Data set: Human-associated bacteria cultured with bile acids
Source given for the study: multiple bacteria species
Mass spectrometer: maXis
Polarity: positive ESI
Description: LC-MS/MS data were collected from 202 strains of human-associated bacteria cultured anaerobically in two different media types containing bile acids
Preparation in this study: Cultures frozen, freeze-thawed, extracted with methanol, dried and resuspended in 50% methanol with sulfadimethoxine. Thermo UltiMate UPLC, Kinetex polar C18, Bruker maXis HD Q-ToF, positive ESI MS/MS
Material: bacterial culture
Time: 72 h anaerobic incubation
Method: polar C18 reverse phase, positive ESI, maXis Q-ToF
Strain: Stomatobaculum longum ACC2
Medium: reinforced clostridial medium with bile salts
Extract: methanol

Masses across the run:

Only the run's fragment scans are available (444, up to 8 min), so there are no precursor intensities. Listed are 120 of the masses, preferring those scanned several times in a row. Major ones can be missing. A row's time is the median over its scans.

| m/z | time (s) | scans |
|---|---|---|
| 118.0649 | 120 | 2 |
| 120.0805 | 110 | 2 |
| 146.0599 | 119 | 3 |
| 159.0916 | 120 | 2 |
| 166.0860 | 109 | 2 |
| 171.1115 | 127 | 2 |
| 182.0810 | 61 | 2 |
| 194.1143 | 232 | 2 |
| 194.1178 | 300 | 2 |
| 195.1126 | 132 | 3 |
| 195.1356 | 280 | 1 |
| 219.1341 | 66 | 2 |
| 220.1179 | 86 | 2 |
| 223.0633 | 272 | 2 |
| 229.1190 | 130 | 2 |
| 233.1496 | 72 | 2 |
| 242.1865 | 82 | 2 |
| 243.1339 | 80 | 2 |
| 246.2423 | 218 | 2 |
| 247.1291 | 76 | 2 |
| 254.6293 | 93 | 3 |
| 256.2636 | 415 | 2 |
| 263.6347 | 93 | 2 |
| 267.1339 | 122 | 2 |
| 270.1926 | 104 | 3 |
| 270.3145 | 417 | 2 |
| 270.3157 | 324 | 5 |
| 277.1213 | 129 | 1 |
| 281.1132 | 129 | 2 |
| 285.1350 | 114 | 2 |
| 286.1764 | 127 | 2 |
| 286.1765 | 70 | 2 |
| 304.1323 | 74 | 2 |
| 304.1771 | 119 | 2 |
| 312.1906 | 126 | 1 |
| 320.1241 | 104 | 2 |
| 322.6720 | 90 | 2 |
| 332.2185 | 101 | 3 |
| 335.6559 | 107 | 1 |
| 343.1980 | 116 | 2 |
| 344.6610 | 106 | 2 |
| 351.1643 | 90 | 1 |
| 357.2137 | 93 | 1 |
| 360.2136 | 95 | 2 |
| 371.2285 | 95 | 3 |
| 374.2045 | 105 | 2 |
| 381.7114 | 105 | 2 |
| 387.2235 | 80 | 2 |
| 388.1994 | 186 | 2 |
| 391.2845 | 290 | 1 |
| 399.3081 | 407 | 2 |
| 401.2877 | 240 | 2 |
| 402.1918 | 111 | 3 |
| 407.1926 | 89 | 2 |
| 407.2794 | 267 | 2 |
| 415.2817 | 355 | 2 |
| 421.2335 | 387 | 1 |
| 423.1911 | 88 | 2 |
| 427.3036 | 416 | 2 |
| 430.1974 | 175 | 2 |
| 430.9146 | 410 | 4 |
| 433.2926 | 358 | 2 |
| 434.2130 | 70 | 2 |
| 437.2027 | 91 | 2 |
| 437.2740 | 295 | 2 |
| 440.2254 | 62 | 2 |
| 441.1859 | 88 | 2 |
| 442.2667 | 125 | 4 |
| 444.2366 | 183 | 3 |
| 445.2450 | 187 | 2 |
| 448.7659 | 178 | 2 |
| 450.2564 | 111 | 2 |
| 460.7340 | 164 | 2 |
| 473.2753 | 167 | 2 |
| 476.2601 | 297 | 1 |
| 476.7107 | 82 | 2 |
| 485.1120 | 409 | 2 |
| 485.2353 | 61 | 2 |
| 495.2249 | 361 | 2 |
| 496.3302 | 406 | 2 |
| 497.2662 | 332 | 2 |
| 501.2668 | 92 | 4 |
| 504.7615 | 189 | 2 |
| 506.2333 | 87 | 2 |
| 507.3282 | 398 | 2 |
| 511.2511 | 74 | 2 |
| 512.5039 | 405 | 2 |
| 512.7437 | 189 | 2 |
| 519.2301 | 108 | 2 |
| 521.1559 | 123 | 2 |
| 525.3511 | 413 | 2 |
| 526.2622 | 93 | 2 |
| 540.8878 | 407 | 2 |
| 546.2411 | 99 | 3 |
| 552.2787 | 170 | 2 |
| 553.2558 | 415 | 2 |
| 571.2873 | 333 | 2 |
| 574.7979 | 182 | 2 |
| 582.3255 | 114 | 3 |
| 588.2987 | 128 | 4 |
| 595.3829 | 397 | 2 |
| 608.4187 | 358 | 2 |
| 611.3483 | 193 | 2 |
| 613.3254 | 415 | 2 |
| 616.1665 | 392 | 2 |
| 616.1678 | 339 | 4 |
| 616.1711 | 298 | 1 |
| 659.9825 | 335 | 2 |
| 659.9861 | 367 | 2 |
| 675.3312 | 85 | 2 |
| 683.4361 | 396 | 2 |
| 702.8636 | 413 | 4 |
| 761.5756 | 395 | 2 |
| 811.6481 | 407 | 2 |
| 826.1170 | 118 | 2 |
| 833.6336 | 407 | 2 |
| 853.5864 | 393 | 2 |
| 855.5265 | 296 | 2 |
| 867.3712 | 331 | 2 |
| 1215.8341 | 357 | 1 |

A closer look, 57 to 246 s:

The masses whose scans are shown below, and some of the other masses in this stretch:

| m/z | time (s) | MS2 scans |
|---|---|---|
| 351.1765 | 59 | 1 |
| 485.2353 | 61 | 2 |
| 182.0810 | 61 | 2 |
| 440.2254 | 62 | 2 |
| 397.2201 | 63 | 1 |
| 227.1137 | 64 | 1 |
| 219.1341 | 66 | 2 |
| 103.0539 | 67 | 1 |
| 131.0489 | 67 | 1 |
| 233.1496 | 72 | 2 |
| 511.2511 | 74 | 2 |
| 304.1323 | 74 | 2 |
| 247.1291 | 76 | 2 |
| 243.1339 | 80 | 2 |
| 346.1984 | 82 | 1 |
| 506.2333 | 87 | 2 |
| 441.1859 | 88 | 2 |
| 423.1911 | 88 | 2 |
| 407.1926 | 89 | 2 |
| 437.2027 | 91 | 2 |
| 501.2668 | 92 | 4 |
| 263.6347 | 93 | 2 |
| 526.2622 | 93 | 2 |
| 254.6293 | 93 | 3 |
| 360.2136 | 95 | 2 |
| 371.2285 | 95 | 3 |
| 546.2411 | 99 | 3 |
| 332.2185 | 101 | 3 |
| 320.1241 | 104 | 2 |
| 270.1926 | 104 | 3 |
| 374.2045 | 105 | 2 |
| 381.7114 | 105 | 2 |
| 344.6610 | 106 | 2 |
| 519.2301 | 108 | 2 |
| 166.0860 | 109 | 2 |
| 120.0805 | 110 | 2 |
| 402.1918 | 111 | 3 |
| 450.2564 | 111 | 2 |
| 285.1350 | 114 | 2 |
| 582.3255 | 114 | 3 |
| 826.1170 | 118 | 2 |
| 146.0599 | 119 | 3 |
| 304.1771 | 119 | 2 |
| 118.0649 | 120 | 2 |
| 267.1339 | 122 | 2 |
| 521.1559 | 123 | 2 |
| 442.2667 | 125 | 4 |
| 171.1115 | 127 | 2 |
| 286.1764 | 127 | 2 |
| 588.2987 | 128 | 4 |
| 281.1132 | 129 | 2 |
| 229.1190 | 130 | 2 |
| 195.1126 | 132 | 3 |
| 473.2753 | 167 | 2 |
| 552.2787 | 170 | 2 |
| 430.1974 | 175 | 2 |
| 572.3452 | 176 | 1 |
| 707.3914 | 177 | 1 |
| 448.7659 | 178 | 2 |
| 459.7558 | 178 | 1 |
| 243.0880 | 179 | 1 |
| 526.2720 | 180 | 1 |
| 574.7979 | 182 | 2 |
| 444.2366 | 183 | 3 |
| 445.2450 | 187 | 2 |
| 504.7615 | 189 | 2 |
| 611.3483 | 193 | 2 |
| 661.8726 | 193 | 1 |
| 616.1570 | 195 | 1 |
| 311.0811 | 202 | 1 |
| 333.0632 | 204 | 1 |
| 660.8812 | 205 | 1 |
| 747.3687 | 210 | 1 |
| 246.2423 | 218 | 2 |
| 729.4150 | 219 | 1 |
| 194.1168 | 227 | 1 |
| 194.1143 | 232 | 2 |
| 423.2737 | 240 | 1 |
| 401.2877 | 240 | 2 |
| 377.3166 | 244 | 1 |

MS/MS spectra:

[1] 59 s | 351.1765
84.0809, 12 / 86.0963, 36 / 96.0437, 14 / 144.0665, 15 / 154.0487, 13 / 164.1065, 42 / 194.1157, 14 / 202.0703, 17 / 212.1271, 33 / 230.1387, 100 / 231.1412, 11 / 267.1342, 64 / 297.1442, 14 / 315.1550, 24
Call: C14H27N2O8+; most likely C14H26N2O8 as [M+H]+. No structure assigned. Likely class: Carboxylic acids and derivatives.
Annotated peaks:
  84.0809 C5H10N+
  86.0963 C5H12N+
  96.0437 C5H6NO+
  144.0665 C6H10NO3+
  164.1065 C10H14NO+
  202.0703 C8H12NO5+
  212.1271 C11H18NO3+
  230.1387 C11H20NO4+
  267.1342 C13H19N2O4+
  297.1442 C14H21N2O5+ loss of 3 H2O
  315.1550 C14H23N2O6+ loss of 2 H2O
Structure candidates for C14H26N2O8 [M+H]+, most likely first:
  CC(C)CC(NCC(=O)C(O)C(O)C(O)CO)C(=O)NCC(=O)O (in silico) (10%)
  CCC(C)C(NCC(=O)C(O)C(O)C(O)CO)C(=O)NCC(=O)O (in silico) (4%)
  none of these (86%)

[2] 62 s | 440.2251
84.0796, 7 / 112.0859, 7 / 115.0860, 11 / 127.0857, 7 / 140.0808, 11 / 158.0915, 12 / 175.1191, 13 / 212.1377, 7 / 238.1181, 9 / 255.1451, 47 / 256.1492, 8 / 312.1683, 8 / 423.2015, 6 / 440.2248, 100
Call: C18H30N7O6+; most likely C18H29N7O6 as [M+H]+. No structure assigned. Likely class: Polypeptides.
Annotated peaks:
  115.0860 C5H11N2O+
  127.0857 C6H11N2O+
  158.0915 C6H12N3O2+
  175.1191 C6H15N4O2+
  212.1377 C8H16N6O+•
  238.1181 C11H16N3O3+
  255.1451 C11H19N4O3+
  440.2248 precursor
Structure candidates for C18H29N7O6 [M+H]+, most likely first:
  N=C(N)NCCCC(NC(=O)C1CCCN1C(=O)CNC(=O)C1CCC(=O)N1)C(=O)O (in silico) (16%)
  none of these (84%)

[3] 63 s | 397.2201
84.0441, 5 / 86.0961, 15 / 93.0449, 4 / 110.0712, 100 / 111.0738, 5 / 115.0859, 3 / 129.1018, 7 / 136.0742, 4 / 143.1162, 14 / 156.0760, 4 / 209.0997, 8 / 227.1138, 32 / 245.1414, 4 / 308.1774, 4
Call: C17H29N6O5+; most likely C17H28N6O5 as [M+H]+. No structure assigned. Likely class: Polypeptides.
Annotated peaks:
  84.0441 C4H6NO+
  86.0961 C5H12N+
  110.0712 C5H8N3+
  129.1018 C6H13N2O+
  227.1138 C9H15N4O3+
Structure candidates for C17H28N6O5 [M+H]+, most likely first:
  CC(C)CC(NC(=O)CN)C(=O)NC(Cc1cnc[nH]1)C(=O)NC(C)C(=O)O (in silico) (12%)
  CCC(C)C(NC(=O)CN)C(=O)NC(Cc1cnc[nH]1)C(=O)NC(C)C(=O)O (in silico) (10%)
  none of these (78%)

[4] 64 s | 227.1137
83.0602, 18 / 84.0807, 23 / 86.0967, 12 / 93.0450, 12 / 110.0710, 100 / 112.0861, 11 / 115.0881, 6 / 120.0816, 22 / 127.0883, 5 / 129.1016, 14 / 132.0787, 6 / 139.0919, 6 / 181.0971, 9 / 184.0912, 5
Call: C9H15N4O3+; most likely C9H14N4O3 as [M+H]+. No structure assigned.
Annotated peaks:
  83.0602 C4H7N2+
  84.0807 C5H10N+
  86.0967 C5H12N+
  93.0450 C5H5N2+
  110.0710 C5H8N3+
  112.0861 C5H10N3+
  120.0816 C8H10N+
  129.1016 C6H13N2O+ loss of C3H2N2O2
Structure candidates for C9H14N4O3 [M+H]+, most likely first:
  Alanylhistidine, CC(N)C(=O)NC(Cc1cnc[nH]1)C(=O)O (7%)
  CC(NC(=O)C(N)Cc1cnc[nH]1)C(=O)O (7%)
  Carnosine, NCCC(=O)NC(Cc1cnc[nH]1)C(=O)O (6%)
  none of these (80%)

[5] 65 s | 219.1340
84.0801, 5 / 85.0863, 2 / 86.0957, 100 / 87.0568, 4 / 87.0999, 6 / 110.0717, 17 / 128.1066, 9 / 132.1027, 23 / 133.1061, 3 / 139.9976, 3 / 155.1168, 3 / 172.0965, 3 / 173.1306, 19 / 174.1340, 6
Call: C9H19N2O4+; most likely C9H18N2O4 as [M+H]+. No structure assigned. Likely class: Carboxylic acids and derivatives.
Annotated peaks:
  84.0801 C5H10N+
  86.0957 C5H12N+
  128.1066 C7H14NO+ loss of C2H5NO3
  132.1027 C6H14NO2+ loss of C3H5NO2

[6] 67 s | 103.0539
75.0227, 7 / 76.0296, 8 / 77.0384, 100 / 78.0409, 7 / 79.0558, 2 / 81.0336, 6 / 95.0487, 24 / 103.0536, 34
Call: Ion formula C8H7+; adduct and structure open.
Annotated peaks:
  77.0384 C6H5+ loss of C2H2
  103.0536 precursor

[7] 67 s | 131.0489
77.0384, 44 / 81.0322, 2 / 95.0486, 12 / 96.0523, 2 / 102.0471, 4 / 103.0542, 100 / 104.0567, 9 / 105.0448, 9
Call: Ion formula C9H7O+; adduct and structure open.
Annotated peaks:
  77.0384 C6H5+ loss of C3H2O
  103.0542 C8H7+ loss of CO

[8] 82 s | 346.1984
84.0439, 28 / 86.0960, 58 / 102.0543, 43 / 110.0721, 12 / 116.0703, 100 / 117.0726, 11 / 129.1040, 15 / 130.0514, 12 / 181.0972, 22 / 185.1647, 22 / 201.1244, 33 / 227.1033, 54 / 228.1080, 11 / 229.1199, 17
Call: C15H28N3O6+; most likely C15H27N3O6 as [M+H]+. No structure assigned.
Annotated peaks:
  84.0439 C4H6NO+
  86.0960 C5H12N+
  102.0543 C4H8NO2+
  110.0721 C5H8N3+
  116.0703 C5H10NO2+
  181.0972 C9H13N2O2+
  185.1647 C10H21N2O+
  201.1244 C9H17N2O3+
  227.1033 C10H15N2O4+
  229.1199 C13H15N3O+•

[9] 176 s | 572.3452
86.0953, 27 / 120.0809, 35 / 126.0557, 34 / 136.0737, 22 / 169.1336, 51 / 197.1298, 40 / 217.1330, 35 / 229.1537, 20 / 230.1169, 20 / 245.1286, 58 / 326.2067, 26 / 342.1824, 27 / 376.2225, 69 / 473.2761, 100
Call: Tentatively CC(C)CC(NC(=O)C(Cc1ccccc1)NC(=O)C1CCCN1C(=O)C1CCCN1C(=O)C(N)C(C)C)C(=O)O or a related isomer (C30H45N5O6, [M+H]+). Likely class: Polypeptides.
Annotated peaks:
  120.0809 C8H10N+
  126.0557 C6H8NO2+
  169.1336 C9H17N2O+
  217.1330 C13H17N2O+
  229.1537 C11H21N2O3+
  230.1169 C14H16NO2+
  245.1286 C14H17N2O2+
  326.2067 C16H28N3O4+
  376.2225 C20H30N3O4+
  473.2761 C25H37N4O5+ loss of C5H9NO

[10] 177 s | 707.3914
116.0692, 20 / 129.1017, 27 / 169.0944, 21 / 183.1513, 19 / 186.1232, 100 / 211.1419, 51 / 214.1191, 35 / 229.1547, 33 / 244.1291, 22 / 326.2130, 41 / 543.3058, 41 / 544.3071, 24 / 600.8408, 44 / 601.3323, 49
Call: No formula scored well. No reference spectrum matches.

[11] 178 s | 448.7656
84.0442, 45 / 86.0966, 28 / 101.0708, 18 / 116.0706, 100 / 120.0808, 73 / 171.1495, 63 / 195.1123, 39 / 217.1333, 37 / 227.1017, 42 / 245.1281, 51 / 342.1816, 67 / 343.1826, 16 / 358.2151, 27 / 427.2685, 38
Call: Fragments with one fitting formula: 171.1495 C9H19N2O+, 120.0808 C8H10N+, 116.0706 C5H10NO2+, 101.0708 C4H9N2O+, 86.0966 C5H12N+, 84.0442 C4H6NO+. Often a marker: 120.0808 (phenylalanine immonium), 86.0966 (leucine or isoleucine immonium), 84.0442 (glutamate or glutamine fragment); isomers are possible. No formula scored well. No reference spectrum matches.

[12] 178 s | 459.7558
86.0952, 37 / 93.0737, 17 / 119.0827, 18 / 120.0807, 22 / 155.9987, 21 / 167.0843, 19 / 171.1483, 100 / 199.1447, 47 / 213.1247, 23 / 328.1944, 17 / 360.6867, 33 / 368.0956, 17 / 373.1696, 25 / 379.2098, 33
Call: Fragments with one fitting formula: 120.0807 C8H10N+. Often a marker: 120.0807 (phenylalanine immonium); isomers are possible. No formula scored well. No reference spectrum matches.

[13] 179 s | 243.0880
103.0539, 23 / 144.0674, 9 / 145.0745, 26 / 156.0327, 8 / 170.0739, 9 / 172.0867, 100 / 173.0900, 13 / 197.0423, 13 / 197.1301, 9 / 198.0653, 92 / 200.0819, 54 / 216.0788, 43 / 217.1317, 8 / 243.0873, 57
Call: Likely lumichrome, Cc1cc2nc3[nH]c(=O)[nH]c(=O)c3nc2cc1C (C12H10N4O2, [M+H]+). Likely class: Pteridines and derivatives. This scan alone may not settle the call.
Annotated peaks:
  103.0539 C8H7+
  172.0867 C10H10N3+ loss of C2HNO2
  198.0653 C11H8N3O+ loss of CH3NO
  200.0819 C11H10N3O+ loss of HNCO
  243.0873 precursor
Structure candidates for C12H10N4O2 [M+H]+, most likely first:
  lumichrome, Cc1cc2nc3[nH]c(=O)[nH]c(=O)c3nc2cc1C (83%)
  none of these (17%)

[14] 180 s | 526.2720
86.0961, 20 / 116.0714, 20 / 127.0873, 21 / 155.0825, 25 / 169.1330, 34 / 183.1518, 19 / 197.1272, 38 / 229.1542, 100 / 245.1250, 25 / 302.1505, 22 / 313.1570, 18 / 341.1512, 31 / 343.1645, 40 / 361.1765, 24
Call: Fragments with one fitting formula: 127.0873 C6H11N2O+, 116.0714 C5H10NO2+, 86.0961 C5H12N+. Often a marker: 86.0961 (leucine or isoleucine immonium); isomers are possible. No formula scored well. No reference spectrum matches.

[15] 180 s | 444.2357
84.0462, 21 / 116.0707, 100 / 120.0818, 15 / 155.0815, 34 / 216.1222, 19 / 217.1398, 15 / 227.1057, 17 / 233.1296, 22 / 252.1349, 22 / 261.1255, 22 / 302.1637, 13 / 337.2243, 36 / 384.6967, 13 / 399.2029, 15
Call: Fragments with one fitting formula: 116.0707 C5H10NO2+. No formula scored well. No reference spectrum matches.

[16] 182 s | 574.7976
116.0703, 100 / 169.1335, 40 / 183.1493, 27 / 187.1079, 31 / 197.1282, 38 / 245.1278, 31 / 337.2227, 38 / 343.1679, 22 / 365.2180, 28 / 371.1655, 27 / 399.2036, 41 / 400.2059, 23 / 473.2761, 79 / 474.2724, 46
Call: Fragments with one fitting formula: 116.0703 C5H10NO2+. No formula scored well. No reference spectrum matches.

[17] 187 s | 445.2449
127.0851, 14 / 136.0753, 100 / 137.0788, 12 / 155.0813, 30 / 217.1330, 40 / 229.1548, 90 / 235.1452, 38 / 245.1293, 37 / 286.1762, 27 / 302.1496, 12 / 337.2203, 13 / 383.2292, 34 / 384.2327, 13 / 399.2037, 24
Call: Losses from the precursor: C2H6O to 399.2037. No formula scored well. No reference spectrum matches.

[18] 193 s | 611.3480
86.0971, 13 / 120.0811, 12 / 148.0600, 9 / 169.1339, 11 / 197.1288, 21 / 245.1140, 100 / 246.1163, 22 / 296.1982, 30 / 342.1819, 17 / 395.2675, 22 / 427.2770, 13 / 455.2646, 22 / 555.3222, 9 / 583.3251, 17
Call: Fragments with one fitting formula: 169.1339 C9H17N2O+, 120.0811 C8H10N+, 86.0971 C5H12N+. No formula scored well. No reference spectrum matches.

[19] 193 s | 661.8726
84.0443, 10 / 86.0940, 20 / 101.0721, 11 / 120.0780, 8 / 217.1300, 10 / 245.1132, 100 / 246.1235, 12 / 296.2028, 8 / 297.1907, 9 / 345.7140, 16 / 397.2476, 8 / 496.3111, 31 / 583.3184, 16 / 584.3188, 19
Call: Fragments with one fitting formula: 84.0443 C4H6NO+. No formula scored well. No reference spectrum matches.

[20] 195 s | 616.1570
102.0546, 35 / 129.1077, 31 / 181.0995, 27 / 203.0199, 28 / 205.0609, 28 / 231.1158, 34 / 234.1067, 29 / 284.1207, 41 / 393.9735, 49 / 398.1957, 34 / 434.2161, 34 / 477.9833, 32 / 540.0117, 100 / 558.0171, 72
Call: Fragments with one fitting formula: 102.0546 C4H8NO2+. No formula scored well. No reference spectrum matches.

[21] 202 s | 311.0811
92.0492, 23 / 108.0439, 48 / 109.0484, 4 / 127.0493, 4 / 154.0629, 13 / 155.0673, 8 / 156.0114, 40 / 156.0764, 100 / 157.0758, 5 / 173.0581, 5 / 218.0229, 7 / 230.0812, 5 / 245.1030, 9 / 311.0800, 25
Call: Likely Sulfadimethoxine, COc1cc(NS(=O)(=O)c2ccc(N)cc2)nc(OC)n1 (C12H14N4O4S, [M+H]+). Likely class: Benzene and substituted derivatives.
Annotated peaks:
  92.0492 C6H6N+ (*c1ccc(N)cc1)
  108.0439 C6H6NO+
  127.0493 C5H7N2O2+
  154.0629 C8H10O3+•
  156.0114 C6H6NO2S+ (*S(=O)(=O)c1ccc(N)cc1)
  156.0764 C6H10N3O2+ (*Nc1cc(OC)nc(OC)n1)
  157.0758 C10H9N2+
  218.0229 C6H8N3O4S+ (*S(=O)(=O)Nc1cc(OC)nc(OC)n1)
  245.1030 C12H13N4O2+ loss of H2O2S
  311.0800 precursor
Structure candidates for C12H14N4O4S [M+H]+, most likely first:
  Sulfadimethoxine, COc1cc(NS(=O)(=O)c2ccc(N)cc2)nc(OC)n1 (78%)
  sulphamoprine, COc1cc(OC)nc(NS(=O)(=O)c2ccc(N)cc2)n1 (9%)
  Sulfadoxine, COc1ncnc(NS(=O)(=O)c2ccc(N)cc2)c1OC (5%)
  none of these (8%)

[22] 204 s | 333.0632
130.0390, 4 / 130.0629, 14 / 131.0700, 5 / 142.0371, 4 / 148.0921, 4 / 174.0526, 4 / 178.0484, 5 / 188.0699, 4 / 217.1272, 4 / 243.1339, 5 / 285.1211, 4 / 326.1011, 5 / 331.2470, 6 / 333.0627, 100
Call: Elutes with scan 21, and the two masses fit one molecule, C12H14N4O4S, as [M+H]+ there and [M+Na]+ here. Without that clue: Fragments with one fitting formula: 130.0390 C7H4N3+. No formula scored well. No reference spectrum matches.

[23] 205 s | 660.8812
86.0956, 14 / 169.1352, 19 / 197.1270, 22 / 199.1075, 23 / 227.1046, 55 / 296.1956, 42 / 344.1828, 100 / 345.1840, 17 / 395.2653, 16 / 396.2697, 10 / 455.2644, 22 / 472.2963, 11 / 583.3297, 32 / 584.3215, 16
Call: Fragments with one fitting formula: 86.0956 C5H12N+. No formula scored well. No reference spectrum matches.

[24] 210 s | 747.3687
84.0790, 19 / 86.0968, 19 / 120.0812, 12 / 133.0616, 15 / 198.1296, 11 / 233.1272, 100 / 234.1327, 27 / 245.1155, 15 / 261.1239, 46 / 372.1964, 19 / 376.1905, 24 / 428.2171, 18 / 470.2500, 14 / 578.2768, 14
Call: C39H51N6O9+; most likely C39H50N6O9 as [M+H]+. No structure assigned. This scan alone may not settle the call.
Annotated peaks:
  86.0968 C5H12N+
  120.0812 C8H10N+
  133.0616 C4H9N2O3+
  245.1155 C11H13N6O+
  261.1239 C14H17N2O3+
  376.1905 C24H26NO3+
  428.2171 C23H30N3O5+
  470.2500 C22H36N3O8+
  578.2768 C33H40NO8+

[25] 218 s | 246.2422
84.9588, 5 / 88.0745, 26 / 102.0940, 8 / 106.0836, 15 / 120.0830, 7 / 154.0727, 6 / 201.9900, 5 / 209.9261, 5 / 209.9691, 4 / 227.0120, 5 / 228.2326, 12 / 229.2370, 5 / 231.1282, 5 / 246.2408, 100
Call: Losses from the precursor: H2O to 228.2326. No formula scored well. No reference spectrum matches.

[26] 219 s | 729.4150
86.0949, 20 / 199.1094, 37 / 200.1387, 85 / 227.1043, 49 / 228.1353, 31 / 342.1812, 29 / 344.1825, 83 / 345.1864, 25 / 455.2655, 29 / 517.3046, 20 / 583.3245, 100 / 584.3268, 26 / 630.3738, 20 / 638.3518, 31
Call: Losses from the precursor: C3H9NO2 to 638.3518. No formula scored well. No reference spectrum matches.

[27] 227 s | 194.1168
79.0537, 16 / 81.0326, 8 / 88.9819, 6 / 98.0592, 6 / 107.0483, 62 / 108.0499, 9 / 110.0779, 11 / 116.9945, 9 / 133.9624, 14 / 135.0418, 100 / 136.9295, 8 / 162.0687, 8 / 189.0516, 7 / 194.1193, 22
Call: Tentative composition C11H16NO2+. This scan alone may not settle the call. Some main peaks are unassigned, so the spectrum may be mixed.

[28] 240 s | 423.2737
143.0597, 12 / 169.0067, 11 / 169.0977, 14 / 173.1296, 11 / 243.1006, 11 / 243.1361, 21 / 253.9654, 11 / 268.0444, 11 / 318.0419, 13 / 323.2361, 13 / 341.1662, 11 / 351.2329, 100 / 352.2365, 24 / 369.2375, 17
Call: C24H39O6+; most likely C24H38O6 as [M+H]+. No structure assigned.

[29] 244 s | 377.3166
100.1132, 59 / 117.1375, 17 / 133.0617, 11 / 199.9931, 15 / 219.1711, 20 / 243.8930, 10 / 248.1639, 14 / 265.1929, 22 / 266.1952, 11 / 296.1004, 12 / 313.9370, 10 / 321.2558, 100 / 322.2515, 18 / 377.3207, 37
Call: Ion formula C23H41N2O2+; adduct and structure open. This scan alone may not settle the call.

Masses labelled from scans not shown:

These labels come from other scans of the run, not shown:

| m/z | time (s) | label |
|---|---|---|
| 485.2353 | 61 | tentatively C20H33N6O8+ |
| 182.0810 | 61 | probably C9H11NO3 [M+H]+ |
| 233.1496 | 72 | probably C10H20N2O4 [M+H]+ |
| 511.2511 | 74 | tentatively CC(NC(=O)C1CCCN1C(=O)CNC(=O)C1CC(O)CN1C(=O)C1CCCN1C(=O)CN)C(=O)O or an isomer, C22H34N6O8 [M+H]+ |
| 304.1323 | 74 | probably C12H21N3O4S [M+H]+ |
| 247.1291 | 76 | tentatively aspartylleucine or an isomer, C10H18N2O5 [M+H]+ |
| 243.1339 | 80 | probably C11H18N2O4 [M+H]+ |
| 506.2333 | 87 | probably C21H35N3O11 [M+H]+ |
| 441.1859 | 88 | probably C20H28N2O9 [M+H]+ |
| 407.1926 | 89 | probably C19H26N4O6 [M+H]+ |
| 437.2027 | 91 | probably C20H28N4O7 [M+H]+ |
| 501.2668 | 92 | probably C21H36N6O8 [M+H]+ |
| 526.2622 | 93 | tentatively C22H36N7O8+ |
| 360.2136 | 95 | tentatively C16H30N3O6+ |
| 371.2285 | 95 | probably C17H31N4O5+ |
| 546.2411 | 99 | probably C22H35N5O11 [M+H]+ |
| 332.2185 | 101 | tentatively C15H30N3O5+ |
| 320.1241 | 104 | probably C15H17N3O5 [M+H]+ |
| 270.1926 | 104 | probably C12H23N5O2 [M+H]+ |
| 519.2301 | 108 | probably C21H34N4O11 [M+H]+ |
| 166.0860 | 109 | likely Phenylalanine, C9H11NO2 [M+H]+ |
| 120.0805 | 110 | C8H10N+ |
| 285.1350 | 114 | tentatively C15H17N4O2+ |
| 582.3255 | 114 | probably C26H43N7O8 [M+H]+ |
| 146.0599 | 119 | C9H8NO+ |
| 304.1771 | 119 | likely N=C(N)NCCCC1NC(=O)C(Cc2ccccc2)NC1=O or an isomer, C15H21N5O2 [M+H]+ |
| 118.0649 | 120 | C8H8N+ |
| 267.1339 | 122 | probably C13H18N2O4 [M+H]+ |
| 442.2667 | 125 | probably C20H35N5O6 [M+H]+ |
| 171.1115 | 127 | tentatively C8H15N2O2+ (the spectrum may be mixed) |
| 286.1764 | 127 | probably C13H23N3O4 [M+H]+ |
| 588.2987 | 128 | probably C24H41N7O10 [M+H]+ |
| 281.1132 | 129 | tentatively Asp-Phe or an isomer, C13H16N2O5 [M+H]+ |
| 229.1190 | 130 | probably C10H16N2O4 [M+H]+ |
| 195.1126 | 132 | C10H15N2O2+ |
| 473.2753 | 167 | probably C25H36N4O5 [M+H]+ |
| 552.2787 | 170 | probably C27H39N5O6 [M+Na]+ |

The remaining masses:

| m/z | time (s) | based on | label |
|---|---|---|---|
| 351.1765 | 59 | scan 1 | probably C14H26N2O8 [M+H]+ |
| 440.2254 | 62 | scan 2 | probably C18H29N7O6 [M+H]+ |
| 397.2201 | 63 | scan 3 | probably C17H28N6O5 [M+H]+ |
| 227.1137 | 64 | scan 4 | probably C9H14N4O3 [M+H]+ |
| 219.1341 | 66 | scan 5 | probably C9H18N2O4 [M+H]+ |
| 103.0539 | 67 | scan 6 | C8H7+ |
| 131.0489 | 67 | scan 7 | C9H7O+ |
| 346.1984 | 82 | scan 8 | probably C15H27N3O6 [M+H]+ |
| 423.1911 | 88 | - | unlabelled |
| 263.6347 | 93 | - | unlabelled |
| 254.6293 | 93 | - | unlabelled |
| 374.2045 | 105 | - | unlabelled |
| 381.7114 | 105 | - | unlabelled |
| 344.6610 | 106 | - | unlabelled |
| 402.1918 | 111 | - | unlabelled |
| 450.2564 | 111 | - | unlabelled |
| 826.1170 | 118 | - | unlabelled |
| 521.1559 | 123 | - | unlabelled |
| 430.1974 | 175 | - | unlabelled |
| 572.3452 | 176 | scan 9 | tentatively CC(C)CC(NC(=O)C(Cc1ccccc1)NC(=O)C1CCCN1C(=O)C1CCCN1C(=O)C(N)C(C)C)C(=O)O or an isomer, C30H45N5O6 [M+H]+ |
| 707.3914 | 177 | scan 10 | unlabelled |
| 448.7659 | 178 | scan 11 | unlabelled |
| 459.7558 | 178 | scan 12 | unlabelled |
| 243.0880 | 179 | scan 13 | likely lumichrome, C12H10N4O2 [M+H]+ |
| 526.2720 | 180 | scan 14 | unlabelled |
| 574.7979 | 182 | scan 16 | unlabelled |
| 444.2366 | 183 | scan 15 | unlabelled |
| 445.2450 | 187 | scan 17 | unlabelled |
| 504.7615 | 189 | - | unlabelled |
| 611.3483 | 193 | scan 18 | unlabelled |
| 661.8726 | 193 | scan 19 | unlabelled |
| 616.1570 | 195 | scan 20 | unlabelled |
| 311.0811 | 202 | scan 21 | likely Sulfadimethoxine, C12H14N4O4S [M+H]+, often an added standard |
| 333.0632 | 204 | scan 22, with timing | probably [M+Na]+ of the molecule that gives 311.0811 (likely Sulfadimethoxine), often an added standard |
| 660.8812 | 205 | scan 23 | unlabelled |
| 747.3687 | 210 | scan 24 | probably C39H50N6O9 [M+H]+ |
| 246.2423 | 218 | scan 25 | unlabelled |
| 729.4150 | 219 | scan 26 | unlabelled |
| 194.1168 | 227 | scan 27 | tentatively C11H16NO2+ (the spectrum may be mixed) |
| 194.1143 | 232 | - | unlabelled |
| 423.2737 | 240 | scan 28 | probably C24H38O6 [M+H]+ |
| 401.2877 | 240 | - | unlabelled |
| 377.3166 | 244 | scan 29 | probably C23H41N2O2+ |

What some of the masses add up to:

- At 202 s, 2 masses probably come from one molecule, likely Sulfadimethoxine (C12H14N4O4S), often an added standard: 311.0811 [M+H]+ and 333.0632 [M+Na]+.